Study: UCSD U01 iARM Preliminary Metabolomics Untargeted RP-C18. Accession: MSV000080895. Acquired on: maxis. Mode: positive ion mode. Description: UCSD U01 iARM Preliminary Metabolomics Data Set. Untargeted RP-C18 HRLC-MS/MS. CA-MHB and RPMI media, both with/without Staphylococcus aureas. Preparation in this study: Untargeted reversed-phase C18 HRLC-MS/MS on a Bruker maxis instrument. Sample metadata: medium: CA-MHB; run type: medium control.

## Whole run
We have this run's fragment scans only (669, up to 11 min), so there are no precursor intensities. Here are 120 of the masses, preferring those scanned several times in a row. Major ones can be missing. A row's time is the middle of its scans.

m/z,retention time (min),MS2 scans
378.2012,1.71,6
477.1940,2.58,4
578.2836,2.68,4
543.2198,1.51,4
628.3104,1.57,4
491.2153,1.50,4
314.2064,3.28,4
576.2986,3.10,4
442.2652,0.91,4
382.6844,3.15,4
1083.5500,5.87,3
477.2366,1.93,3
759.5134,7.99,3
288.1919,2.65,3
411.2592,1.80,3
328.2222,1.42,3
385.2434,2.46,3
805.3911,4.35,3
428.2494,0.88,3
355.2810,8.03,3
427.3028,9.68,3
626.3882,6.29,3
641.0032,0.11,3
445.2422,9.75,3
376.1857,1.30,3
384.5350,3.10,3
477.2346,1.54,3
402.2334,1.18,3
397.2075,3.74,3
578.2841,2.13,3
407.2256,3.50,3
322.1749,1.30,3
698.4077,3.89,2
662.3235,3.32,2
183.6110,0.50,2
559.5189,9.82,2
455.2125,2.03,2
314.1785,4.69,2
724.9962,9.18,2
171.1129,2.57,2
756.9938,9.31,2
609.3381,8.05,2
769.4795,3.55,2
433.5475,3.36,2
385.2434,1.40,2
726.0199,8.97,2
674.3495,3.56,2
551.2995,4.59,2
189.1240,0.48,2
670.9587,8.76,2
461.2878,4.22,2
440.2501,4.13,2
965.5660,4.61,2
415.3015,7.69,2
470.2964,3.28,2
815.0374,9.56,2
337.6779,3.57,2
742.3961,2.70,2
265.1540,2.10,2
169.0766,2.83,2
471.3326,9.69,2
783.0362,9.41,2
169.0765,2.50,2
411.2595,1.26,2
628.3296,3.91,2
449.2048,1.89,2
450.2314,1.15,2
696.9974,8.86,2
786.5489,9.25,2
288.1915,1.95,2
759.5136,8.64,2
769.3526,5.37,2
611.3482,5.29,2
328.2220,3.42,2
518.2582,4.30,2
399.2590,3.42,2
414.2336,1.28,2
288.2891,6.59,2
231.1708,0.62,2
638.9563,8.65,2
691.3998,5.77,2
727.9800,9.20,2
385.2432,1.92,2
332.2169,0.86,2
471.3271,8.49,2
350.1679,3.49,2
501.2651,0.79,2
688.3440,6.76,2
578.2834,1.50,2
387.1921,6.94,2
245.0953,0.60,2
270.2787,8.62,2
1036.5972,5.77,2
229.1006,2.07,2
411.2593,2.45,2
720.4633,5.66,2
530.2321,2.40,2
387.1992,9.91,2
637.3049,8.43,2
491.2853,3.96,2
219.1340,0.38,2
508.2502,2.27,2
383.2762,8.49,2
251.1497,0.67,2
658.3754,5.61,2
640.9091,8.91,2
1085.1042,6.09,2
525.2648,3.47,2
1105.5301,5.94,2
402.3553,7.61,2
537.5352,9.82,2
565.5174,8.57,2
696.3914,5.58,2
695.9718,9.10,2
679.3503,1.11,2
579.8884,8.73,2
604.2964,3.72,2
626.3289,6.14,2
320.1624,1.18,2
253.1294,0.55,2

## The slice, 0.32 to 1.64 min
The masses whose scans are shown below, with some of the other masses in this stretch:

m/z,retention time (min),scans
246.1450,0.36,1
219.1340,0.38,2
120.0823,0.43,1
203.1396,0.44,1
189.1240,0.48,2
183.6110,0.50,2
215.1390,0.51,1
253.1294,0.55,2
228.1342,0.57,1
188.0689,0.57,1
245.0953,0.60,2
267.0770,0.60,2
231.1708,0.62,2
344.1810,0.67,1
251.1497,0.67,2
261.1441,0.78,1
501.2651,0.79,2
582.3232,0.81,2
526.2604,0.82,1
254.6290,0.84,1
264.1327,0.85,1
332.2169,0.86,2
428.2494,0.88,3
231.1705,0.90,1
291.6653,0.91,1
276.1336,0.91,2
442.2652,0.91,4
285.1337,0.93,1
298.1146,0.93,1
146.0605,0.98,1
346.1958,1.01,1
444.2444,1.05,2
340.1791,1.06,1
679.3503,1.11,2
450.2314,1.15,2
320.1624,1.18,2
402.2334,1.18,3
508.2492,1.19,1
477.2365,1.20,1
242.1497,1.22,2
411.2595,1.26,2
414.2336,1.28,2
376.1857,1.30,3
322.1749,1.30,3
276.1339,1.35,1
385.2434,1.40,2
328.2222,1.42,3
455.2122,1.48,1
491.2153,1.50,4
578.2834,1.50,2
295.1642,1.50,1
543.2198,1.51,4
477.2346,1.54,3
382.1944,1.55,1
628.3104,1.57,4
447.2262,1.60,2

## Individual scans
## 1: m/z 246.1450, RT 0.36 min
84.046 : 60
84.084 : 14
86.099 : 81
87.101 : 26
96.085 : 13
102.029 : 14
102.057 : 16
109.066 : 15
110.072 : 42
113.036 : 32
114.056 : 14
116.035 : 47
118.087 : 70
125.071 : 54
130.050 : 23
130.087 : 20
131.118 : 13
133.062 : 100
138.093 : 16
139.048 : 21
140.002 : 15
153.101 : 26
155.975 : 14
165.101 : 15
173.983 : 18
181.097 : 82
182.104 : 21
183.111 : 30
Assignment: By mass alone: 118.087 C5H12NO2+, 114.056 C5H8NO2+, 102.057 C4H8NO2+, 84.046 C4H6NO+. Often a marker: 84.046 (glutamate or glutamine fragment); isomers are possible.

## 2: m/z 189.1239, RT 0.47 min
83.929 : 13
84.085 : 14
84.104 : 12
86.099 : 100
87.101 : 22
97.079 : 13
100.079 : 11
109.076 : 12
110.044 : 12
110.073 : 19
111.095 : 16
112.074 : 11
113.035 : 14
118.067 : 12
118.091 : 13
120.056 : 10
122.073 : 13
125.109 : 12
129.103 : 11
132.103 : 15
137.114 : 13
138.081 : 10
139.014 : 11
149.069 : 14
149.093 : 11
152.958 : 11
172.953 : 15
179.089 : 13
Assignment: Precursor loses C2H4O2 to 129.103, CH2O2 + H2O to 125.109. By mass alone: 125.109 C7H13N2+.

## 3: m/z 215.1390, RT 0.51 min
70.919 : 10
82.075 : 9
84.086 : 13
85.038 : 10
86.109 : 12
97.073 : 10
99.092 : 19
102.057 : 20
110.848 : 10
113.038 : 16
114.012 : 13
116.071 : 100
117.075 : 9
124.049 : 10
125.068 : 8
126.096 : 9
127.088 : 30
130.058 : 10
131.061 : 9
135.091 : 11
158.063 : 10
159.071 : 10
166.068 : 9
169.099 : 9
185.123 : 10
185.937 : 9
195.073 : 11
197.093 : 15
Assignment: By mass alone: 116.071 C5H10NO2+, 99.092 C5H11N2+, 85.038 C3H5N2O+. Candidate ion formulas, none certain: C10H19N2O3+, score 0.20.

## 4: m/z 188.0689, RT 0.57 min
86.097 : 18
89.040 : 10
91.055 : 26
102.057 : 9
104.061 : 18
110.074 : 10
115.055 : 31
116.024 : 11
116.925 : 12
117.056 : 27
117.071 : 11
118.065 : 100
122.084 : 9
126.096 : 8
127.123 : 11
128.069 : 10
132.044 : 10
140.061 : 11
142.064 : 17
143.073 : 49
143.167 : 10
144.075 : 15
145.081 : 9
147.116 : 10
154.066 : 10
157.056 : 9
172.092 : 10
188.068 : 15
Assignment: Ion formula probably C11H10NO2+.
Fragment ions:
  89.040 C7H5+ loss of C4H5NO2
  91.055 C7H7+ loss of C4H3NO2
  115.055 C9H7+ loss of C2H3NO2
  117.071 C9H9+ loss of C2HNO2
  118.065 C8H8N+ loss of C3H2O2
  132.044 C8H6NO+ loss of C3H4O
  142.064 C10H8N+ loss of CH2O2

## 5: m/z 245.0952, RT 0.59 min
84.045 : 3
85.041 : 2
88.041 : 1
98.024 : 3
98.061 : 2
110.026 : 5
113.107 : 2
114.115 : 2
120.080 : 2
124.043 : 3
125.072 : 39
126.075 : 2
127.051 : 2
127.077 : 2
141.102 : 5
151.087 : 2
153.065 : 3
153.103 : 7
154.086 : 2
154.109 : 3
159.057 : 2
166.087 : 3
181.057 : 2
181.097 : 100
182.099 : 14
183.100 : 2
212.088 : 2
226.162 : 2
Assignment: Tentatively Cyclo(L-Pro-OMet), C[S+]([O-])CCC1NC(=O)C2CCCN2C1=O or a related isomer (C10H16N2O3S, [M+H]+). Class: Carboxylic acids and derivatives.
Fragment ions:
  125.072 C6H9N2O+
  141.102 C7H13N2O+
  153.103 C8H13N2O+ loss of C2H4O2S
  181.097 C9H13N2O2+ loss of CH4OS

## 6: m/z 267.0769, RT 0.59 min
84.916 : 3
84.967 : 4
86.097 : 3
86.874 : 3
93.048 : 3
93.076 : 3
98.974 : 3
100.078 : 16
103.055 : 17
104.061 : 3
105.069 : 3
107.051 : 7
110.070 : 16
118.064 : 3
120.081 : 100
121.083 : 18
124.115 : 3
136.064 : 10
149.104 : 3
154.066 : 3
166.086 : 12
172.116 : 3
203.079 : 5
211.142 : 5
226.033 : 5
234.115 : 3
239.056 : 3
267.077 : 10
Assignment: Appears at about the same time as scan 5, and together they fit one molecule, C10H16N2O3S, as [M+H]+ there and [M+Na]+ here. Without that clue: By mass alone: 100.078 C5H10NO+.

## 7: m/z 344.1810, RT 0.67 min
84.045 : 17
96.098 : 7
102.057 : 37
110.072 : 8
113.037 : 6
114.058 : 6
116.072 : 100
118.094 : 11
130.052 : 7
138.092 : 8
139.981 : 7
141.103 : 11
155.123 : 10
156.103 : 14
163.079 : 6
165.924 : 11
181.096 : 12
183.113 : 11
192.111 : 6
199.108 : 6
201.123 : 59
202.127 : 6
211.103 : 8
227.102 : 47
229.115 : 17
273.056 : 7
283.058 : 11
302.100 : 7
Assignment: Ion formula probably C15H26N3O6+. Class: Carboxylic acids and derivatives.
Fragment ions:
  84.045 C4H6NO+
  102.057 C4H8NO2+
  110.072 C5H8N3+
  113.037 C9H5+
  116.072 C5H10NO2+
  130.052 C5H8NO3+
  138.092 C8H12NO+
  141.103 C7H13N2O+
  156.103 C8H14NO2+
  181.096 C9H13N2O2+
  183.113 C9H15N2O2+
  199.108 C9H15N2O3+
  201.123 C9H17N2O3+
  227.102 C10H15N2O4+
Candidates for C15H25N3O6 [M+H]+, with the chance of each:
  Glu-Val-Pro, CC(C)C(NC(=O)C(N)CCC(=O)O)C(=O)N1CCCC1C(=O)O 14%
  Val-Glu-Pro, CC(C)C(N)C(=O)NC(CCC(=O)O)C(=O)N1CCCC1C(=O)O 8%
  Asp-Ile-Pro, CCC(C)C(NC(=O)C(N)CC(=O)O)C(=O)N1CCCC1C(=O)O 6%
  something else 72%

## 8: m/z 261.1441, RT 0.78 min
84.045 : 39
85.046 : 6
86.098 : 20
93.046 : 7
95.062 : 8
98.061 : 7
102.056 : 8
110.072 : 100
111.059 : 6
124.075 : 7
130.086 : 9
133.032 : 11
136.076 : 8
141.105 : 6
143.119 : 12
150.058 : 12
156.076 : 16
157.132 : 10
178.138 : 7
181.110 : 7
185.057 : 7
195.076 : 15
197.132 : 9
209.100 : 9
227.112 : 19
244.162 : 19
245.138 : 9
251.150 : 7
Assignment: By mass alone: 102.056 C4H8NO2+, 95.062 C5H7N2+, 86.098 C5H12N+, 84.045 C4H6NO+. Often a marker: 86.098 (leucine or isoleucine immonium), 84.045 (glutamate or glutamine fragment); isomers are possible. Candidate ion formulas, none certain: C11H21N2O5+, score 0.21.

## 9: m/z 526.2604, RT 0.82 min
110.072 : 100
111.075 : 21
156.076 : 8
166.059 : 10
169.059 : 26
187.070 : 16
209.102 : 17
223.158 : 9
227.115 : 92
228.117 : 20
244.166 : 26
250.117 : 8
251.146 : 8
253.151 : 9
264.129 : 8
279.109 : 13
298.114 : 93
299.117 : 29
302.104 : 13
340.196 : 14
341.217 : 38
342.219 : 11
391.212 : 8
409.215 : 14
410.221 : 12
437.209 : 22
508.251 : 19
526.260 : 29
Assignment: Tentatively CC(C)CC(NC(=O)CNC(=O)C(N)CCC(=O)O)C(=O)NC(Cc1cnc[nH]1)C(=O)NC(C)C(=O)O or a related isomer (C22H35N7O8, [M+H]+). Class: Polypeptides.
Fragment ions:
  110.072 C5H8N3+
  244.166 C11H22N3O3+
  253.151 C8H21N4O5+
  264.129 C8H18N5O5+
  437.209 C20H29N4O7+ loss of C2H7N3O
  508.251 C22H34N7O7+ loss of H2O
  526.260 C22H36N7O8+ precursor
Candidates for C22H35N7O8 [M+H]+, with the chance of each:
  CC(C)CC(NC(=O)CNC(=O)C(N)CCC(=O)O)C(=O)NC(Cc1cnc[nH]1)C(=O)NC(C)C(=O)O 24%
  CCC(C)C(NC(=O)CNC(=O)C(N)CCC(=O)O)C(=O)NC(Cc1cnc[nH]1)C(=O)NC(C)C(=O)O (in silico) 3%
  something else 73%

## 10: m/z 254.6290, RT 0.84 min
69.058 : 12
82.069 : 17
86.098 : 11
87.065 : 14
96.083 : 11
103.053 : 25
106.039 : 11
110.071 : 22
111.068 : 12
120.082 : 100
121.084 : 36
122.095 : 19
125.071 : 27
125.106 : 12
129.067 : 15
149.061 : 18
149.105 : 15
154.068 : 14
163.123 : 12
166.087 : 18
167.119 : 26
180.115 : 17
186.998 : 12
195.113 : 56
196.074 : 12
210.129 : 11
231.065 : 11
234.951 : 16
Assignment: Unknown.

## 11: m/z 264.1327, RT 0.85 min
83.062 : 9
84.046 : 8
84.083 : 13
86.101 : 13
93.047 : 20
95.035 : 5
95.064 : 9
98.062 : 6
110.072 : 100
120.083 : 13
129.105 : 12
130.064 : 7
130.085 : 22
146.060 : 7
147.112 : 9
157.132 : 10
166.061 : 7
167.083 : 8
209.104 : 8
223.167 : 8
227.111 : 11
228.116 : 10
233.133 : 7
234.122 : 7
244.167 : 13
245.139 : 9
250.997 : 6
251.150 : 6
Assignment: By mass alone: 147.112 C6H15N2O2+, 84.083 C5H10N+, 84.046 C4H6NO+, 83.062 C4H7N2+.

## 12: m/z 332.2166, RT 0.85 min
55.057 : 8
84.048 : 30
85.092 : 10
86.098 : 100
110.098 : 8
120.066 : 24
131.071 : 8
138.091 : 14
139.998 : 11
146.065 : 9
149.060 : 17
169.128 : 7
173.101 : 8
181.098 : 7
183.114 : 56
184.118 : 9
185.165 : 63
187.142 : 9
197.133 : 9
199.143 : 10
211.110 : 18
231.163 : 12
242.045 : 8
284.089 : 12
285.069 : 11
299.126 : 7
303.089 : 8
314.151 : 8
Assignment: Ion formula probably C15H30N3O5+. This spectrum alone may not be enough to confirm it.
Fragment ions:
  86.098 C5H12N+
  110.098 C7H12N+
  120.066 C4H10NO3+
  131.071 C6H11O3+
  138.091 C8H12NO+
  149.060 C9H9O2+
  181.098 C9H13N2O2+
  183.114 C9H15N2O2+
  185.165 C10H21N2O+
  199.143 C10H19N2O2+
Candidates for C15H29N3O5 [M+H]+, with the chance of each:
  Leu-Val-Thr, CC(C)CC(N)C(=O)NC(C(=O)NC(C(=O)O)C(C)O)C(C)C 7%
  Ile-Val-Thr, CCC(C)C(N)C(=O)NC(C(=O)NC(C(=O)O)C(C)O)C(C)C 4%
  something else 89%

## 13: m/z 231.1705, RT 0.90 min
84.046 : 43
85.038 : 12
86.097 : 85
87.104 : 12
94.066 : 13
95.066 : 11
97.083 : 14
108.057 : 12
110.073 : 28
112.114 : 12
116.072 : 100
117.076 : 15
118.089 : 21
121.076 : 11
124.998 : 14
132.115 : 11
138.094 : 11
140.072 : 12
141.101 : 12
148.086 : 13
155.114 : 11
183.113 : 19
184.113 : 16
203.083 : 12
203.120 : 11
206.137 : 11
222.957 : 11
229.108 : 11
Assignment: Ion formula probably C11H23N2O3+. Class: Carboxylic acids and derivatives.
Fragment ions:
  84.046 C4H6NO+
  85.038 C3H5N2O+
  86.097 C5H12N+
  94.066 C6H8N+
  112.114 C7H14N+
  116.072 C5H10NO2+
  121.076 C7H9N2+
  183.113 C9H15N2O2+

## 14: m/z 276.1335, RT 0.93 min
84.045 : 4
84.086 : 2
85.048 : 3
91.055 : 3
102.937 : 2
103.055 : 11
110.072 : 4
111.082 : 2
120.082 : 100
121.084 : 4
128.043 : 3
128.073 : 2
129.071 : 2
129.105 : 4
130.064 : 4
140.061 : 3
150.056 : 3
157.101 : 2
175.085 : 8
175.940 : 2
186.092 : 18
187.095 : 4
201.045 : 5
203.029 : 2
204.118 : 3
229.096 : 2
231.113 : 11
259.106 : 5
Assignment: Tentatively Cyclo(S-Phe-S-Gln), NC(=O)CCC1NC(=O)C(Cc2ccccc2)NC1=O or a related isomer (C14H17N3O3, [M+H]+). Class: Carboxylic acids and derivatives.
Fragment ions:
  84.045 C4H6NO+
  103.055 C8H7+
  120.082 C8H10N+
  186.092 C12H12NO+ loss of C2H6N2O2
  231.113 C13H15N2O2+ loss of CH3NO
  259.106 C14H15N2O3+ loss of NH3

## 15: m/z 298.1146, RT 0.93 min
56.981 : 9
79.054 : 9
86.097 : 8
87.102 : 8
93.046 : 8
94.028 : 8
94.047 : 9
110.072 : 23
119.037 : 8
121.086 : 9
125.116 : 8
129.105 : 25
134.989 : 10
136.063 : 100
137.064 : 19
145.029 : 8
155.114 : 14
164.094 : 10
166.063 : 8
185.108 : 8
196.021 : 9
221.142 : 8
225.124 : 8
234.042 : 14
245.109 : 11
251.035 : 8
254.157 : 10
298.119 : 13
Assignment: Appears at about the same time as scan 14, and the two masses fit one molecule, C14H17N3O3, as [M+H]+ there and [M+Na]+ here. Tentatively Cyclo(S-Phe-S-Gln), NC(=O)CCC1NC(=O)C(Cc2ccccc2)NC1=O or a related isomer (C14H17N3O3, [M+Na]+). Class: Carboxylic acids and derivatives. This ion alone may not settle the call.
Fragment ions:
  79.054 C6H7+
  86.097 C5H12N+
  93.046 C5H5N2+
  110.072 C5H8N3+
  121.086 C5H13O3+
  129.105 C6H13N2O+
  145.029 C9H5O2+
  185.108 C12H13N2+
  298.119 C14H17N3NaO3+ precursor

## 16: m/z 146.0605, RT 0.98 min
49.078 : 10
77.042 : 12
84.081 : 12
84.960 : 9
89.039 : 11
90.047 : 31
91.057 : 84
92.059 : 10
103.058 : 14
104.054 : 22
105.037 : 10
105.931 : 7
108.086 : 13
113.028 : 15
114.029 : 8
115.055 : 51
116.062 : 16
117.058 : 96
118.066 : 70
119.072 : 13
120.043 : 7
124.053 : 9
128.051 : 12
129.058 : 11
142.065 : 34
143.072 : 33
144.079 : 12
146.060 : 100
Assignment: Ion formula C9H8NO+; adduct and structure open.

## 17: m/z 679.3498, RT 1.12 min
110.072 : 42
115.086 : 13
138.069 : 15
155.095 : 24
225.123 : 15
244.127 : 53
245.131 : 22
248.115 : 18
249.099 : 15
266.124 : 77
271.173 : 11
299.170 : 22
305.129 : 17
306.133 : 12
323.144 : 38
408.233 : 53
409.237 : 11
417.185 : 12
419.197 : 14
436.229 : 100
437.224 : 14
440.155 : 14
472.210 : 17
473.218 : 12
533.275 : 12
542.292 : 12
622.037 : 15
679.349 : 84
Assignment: C29H47N10O9+; most likely C29H46N10O9 as [M+H]+. No structure assigned. Class: Polypeptides. A better scan would help confirm this.
Fragment ions:
  110.072 C5H8N3+
  115.086 C5H11N2O+
  440.155 C16H22N7O8+
  542.292 C23H40N7O8+
  679.349 C29H47N10O9+ precursor
Candidates for C29H46N10O9 [M+H]+, with the chance of each:
  CC(C)CC(NC(=O)CNC(=O)C(CCC(N)=O)NC(=O)C(N)Cc1cnc[nH]1)C(=O)N1CCCC1C(=O)NC(CCC(N)=O)C(=O)O 42%
  CCC(C)C(NC(=O)CNC(=O)C(CCC(N)=O)NC(=O)C(N)Cc1cnc[nH]1)C(=O)N1CCCC1C(=O)NC(CCC(N)=O)C(=O)O (in silico) 5%
  something else 53%

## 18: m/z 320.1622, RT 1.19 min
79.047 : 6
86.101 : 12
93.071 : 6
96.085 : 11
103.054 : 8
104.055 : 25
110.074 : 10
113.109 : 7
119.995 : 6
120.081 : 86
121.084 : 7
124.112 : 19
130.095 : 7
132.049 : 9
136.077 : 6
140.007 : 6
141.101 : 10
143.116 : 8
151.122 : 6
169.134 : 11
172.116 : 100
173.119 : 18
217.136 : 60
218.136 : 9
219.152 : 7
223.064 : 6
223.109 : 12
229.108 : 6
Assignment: By mass alone: 113.109 C6H13N2+, 93.071 C7H9+.

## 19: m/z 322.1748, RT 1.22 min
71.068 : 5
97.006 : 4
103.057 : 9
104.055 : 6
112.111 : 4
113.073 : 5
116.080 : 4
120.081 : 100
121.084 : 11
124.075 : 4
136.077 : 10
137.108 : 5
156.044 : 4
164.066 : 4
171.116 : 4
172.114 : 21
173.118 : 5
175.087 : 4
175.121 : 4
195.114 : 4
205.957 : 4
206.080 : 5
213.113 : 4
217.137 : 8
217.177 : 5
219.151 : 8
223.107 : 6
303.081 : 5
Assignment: Ion formula probably C16H24N3O4+. A better scan would help confirm this.
Fragment ions:
  112.111 C7H14N+
  120.081 C8H10N+
  124.075 C7H10NO+
  136.077 C8H10NO+
  137.108 C8H13N2+
  156.044 C10H6NO+
  164.066 C4H10N3O4+
  171.116 C13H15+
  172.114 C12H14N+
  175.087 C10H11N2O+
  195.114 C10H15N2O2+
  206.080 C11H12NO3+
  213.113 C11H17O4+
  217.137 C13H17N2O+
  219.151 C13H19N2O+
  223.107 C11H15N2O3+ loss of C5H9NO

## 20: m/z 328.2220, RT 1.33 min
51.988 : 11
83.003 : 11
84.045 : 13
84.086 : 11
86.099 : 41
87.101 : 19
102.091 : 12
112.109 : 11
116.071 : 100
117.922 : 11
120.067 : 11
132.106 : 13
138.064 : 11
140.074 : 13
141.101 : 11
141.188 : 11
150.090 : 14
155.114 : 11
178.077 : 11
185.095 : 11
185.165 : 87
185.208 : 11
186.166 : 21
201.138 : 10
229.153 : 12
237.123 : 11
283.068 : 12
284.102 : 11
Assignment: C16H30N3O4+; most likely C16H29N3O4 as [M+H]+. No structure assigned. A better scan would help confirm this.
Fragment ions:
  84.045 C4H6NO+
  86.099 C5H12N+
  102.091 C5H12NO+
  116.071 C5H10NO2+
  120.067 C4H10NO3+
  185.165 C10H21N2O+
  201.138 C13H17N2+
  229.153 C11H21N2O3+ loss of C5H9NO
Candidates for C16H29N3O4 [M+H]+, with the chance of each:
  Ile-Val-Pro, CCC(C)C(N)C(=O)NC(C(=O)N1CCCC1C(=O)O)C(C)C 13%
  Val-Ile-Pro, CCC(C)C(NC(=O)C(N)C(C)C)C(=O)N1CCCC1C(=O)O 13%
  Val-Leu-Pro, CC(C)CC(NC(=O)C(N)C(C)C)C(=O)N1CCCC1C(=O)O 12%
  Leu-Val-Pro, CC(C)CC(N)C(=O)NC(C(=O)N1CCCC1C(=O)O)C(C)C 11%
  something else 51%

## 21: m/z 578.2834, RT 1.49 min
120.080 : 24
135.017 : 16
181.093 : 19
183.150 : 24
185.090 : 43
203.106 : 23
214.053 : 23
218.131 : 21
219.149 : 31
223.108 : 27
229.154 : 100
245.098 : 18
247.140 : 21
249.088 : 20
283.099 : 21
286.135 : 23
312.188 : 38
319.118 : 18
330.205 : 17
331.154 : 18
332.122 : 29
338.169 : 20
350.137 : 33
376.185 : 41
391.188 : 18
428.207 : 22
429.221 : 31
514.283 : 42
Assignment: Ion formula probably C24H44N5O9S+. A better scan would help confirm this.
Fragment ions:
  120.080 C8H10N+
  181.093 C4H13N4O4+
  183.150 C10H19N2O+
  214.053 C9H12NO3S+
  219.149 C13H19N2O+
  223.108 C11H15N2O3+
  229.154 C11H21N2O3+
  247.140 C9H19N4O4+

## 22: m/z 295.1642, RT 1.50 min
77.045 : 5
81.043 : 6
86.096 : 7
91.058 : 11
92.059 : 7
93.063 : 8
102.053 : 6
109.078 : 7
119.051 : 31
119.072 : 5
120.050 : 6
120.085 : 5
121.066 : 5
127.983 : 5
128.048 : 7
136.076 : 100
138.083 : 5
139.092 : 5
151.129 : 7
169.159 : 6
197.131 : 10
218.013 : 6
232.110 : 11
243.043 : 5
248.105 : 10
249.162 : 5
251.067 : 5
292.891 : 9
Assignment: C15H23N2O4+; most likely C15H22N2O4 as [M+H]+. No structure assigned. Class: Carboxylic acids and derivatives.
Fragment ions:
  86.096 C5H12N+
  109.078 C6H9N2+
  119.051 C8H7O+
  119.072 C5H11O3+
  121.066 C8H9O+
  136.076 C8H10NO+
  169.159 C11H21O+
  197.131 C10H17N2O2+ loss of C5H6O2
  249.162 C14H21N2O2+ loss of CH2O2

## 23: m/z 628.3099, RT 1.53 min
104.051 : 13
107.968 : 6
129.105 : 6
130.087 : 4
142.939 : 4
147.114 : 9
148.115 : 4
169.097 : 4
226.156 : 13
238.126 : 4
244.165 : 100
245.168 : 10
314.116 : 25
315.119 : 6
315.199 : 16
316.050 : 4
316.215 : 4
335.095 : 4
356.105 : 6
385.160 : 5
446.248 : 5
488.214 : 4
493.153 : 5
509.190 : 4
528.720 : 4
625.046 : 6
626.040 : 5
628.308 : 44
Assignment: C27H46N7O8S+; most likely C27H45N7O8S as [M+H]+. No structure assigned.
Fragment ions:
  104.051 C7H6N+
  130.087 C6H12NO2+
  147.114 C6H15N2O2+
  169.097 C8H13N2O2+
  226.156 C11H20N3O2+
  244.165 C11H22N3O3+
  356.105 C13H18N5O5S+
  628.308 C27H46N7O8S+ precursor
Candidates for C27H45N7O8S [M+H]+, with the chance of each:
  CSCCC(NC(=O)C(C)NC(=O)C1CCC(=O)N1)C(=O)NC(C)C(=O)N1CCCC1C(=O)NC(CCCCN)C(=O)O (in silico) 19%
  something else 81%

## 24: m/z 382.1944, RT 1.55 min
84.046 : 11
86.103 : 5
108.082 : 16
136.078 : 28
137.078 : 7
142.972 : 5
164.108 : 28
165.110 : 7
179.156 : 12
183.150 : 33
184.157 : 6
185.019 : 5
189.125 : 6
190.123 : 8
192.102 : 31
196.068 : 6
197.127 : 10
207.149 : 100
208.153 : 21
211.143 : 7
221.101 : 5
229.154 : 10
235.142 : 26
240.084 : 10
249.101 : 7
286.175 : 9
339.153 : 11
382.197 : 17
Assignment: By mass alone: 108.082 C7H10N+, 84.046 C4H6NO+.

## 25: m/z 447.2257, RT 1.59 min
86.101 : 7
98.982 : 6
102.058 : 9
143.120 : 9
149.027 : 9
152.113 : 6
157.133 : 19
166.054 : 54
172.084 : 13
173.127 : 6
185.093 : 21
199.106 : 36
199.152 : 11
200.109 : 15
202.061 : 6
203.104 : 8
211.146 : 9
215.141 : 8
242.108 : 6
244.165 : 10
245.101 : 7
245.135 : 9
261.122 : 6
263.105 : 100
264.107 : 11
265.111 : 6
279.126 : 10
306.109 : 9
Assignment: Unassigned.

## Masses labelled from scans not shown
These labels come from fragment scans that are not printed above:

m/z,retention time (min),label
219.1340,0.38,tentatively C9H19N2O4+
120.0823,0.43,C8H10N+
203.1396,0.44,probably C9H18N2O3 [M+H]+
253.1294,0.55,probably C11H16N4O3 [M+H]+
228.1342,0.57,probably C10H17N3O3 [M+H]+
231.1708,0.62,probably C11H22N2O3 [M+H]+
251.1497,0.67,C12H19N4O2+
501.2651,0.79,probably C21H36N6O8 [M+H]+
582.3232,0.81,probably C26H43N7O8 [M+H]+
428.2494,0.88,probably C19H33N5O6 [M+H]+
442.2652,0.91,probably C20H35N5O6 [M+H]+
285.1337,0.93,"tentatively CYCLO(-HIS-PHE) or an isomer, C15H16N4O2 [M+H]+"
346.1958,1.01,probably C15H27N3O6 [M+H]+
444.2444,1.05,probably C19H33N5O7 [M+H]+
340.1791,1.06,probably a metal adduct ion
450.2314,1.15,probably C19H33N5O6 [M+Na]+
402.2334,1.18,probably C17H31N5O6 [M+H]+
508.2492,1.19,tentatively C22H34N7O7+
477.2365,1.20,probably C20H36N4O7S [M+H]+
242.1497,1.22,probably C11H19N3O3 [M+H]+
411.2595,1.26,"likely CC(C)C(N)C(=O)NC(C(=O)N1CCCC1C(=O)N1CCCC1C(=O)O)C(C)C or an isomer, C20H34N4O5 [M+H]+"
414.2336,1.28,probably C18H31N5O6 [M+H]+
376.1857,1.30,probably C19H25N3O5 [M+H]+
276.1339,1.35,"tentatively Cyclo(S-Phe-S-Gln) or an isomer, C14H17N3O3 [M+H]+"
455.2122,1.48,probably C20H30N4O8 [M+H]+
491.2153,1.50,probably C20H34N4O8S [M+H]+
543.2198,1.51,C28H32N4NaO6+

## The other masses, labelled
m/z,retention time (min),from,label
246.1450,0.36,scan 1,unknown
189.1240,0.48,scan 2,unknown
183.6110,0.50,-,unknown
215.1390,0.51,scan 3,unknown
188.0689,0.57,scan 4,tentatively C11H10NO2+
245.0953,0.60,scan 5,"tentatively Cyclo(L-Pro-OMet) or an isomer, C10H16N2O3S [M+H]+"
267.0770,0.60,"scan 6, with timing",probably [M+Na]+ of the molecule that gives 245.0953 (tentatively Cyclo(L-Pro-OMet) or an isomer)
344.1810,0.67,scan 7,tentatively C15H26N3O6+
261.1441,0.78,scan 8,unknown
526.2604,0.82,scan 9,"tentatively CC(C)CC(NC(=O)CNC(=O)C(N)CCC(=O)O)C(=O)NC(Cc1cnc[nH]1)C(=O)NC(C)C(=O)O or an isomer, C22H35N7O8 [M+H]+"
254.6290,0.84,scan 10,unknown
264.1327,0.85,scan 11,unknown
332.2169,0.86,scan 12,tentatively C15H30N3O5+
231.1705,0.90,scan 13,tentatively C11H23N2O3+
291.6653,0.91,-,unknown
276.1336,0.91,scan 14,"tentatively Cyclo(S-Phe-S-Gln) or an isomer, C14H17N3O3 [M+H]+"
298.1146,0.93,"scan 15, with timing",probably [M+Na]+ of the molecule that gives 276.1336 (tentatively Cyclo(S-Phe-S-Gln) or an isomer)
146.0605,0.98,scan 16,probably C9H8NO+
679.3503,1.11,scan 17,probably C29H46N10O9 [M+H]+
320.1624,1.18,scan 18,unknown
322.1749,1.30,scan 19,tentatively C16H24N3O4+
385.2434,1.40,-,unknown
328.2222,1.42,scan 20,probably C16H29N3O4 [M+H]+
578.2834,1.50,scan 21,tentatively C24H44N5O9S+
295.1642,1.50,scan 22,probably C15H22N2O4 [M+H]+
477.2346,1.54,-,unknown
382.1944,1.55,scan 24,unknown
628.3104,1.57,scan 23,probably C27H45N7O8S [M+H]+
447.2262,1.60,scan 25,unknown

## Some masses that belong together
- At 0.60 min, 2 masses probably come from one molecule, tentatively Cyclo(L-Pro-OMet) or an isomer (C10H16N2O3S): 245.0953 [M+H]+ and 267.0770 [M+Na]+.
- At 0.91 min, 2 masses probably come from one molecule, tentatively Cyclo(S-Phe-S-Gln) or an isomer (C14H17N3O3): 276.1336 [M+H]+ and 298.1146 [M+Na]+.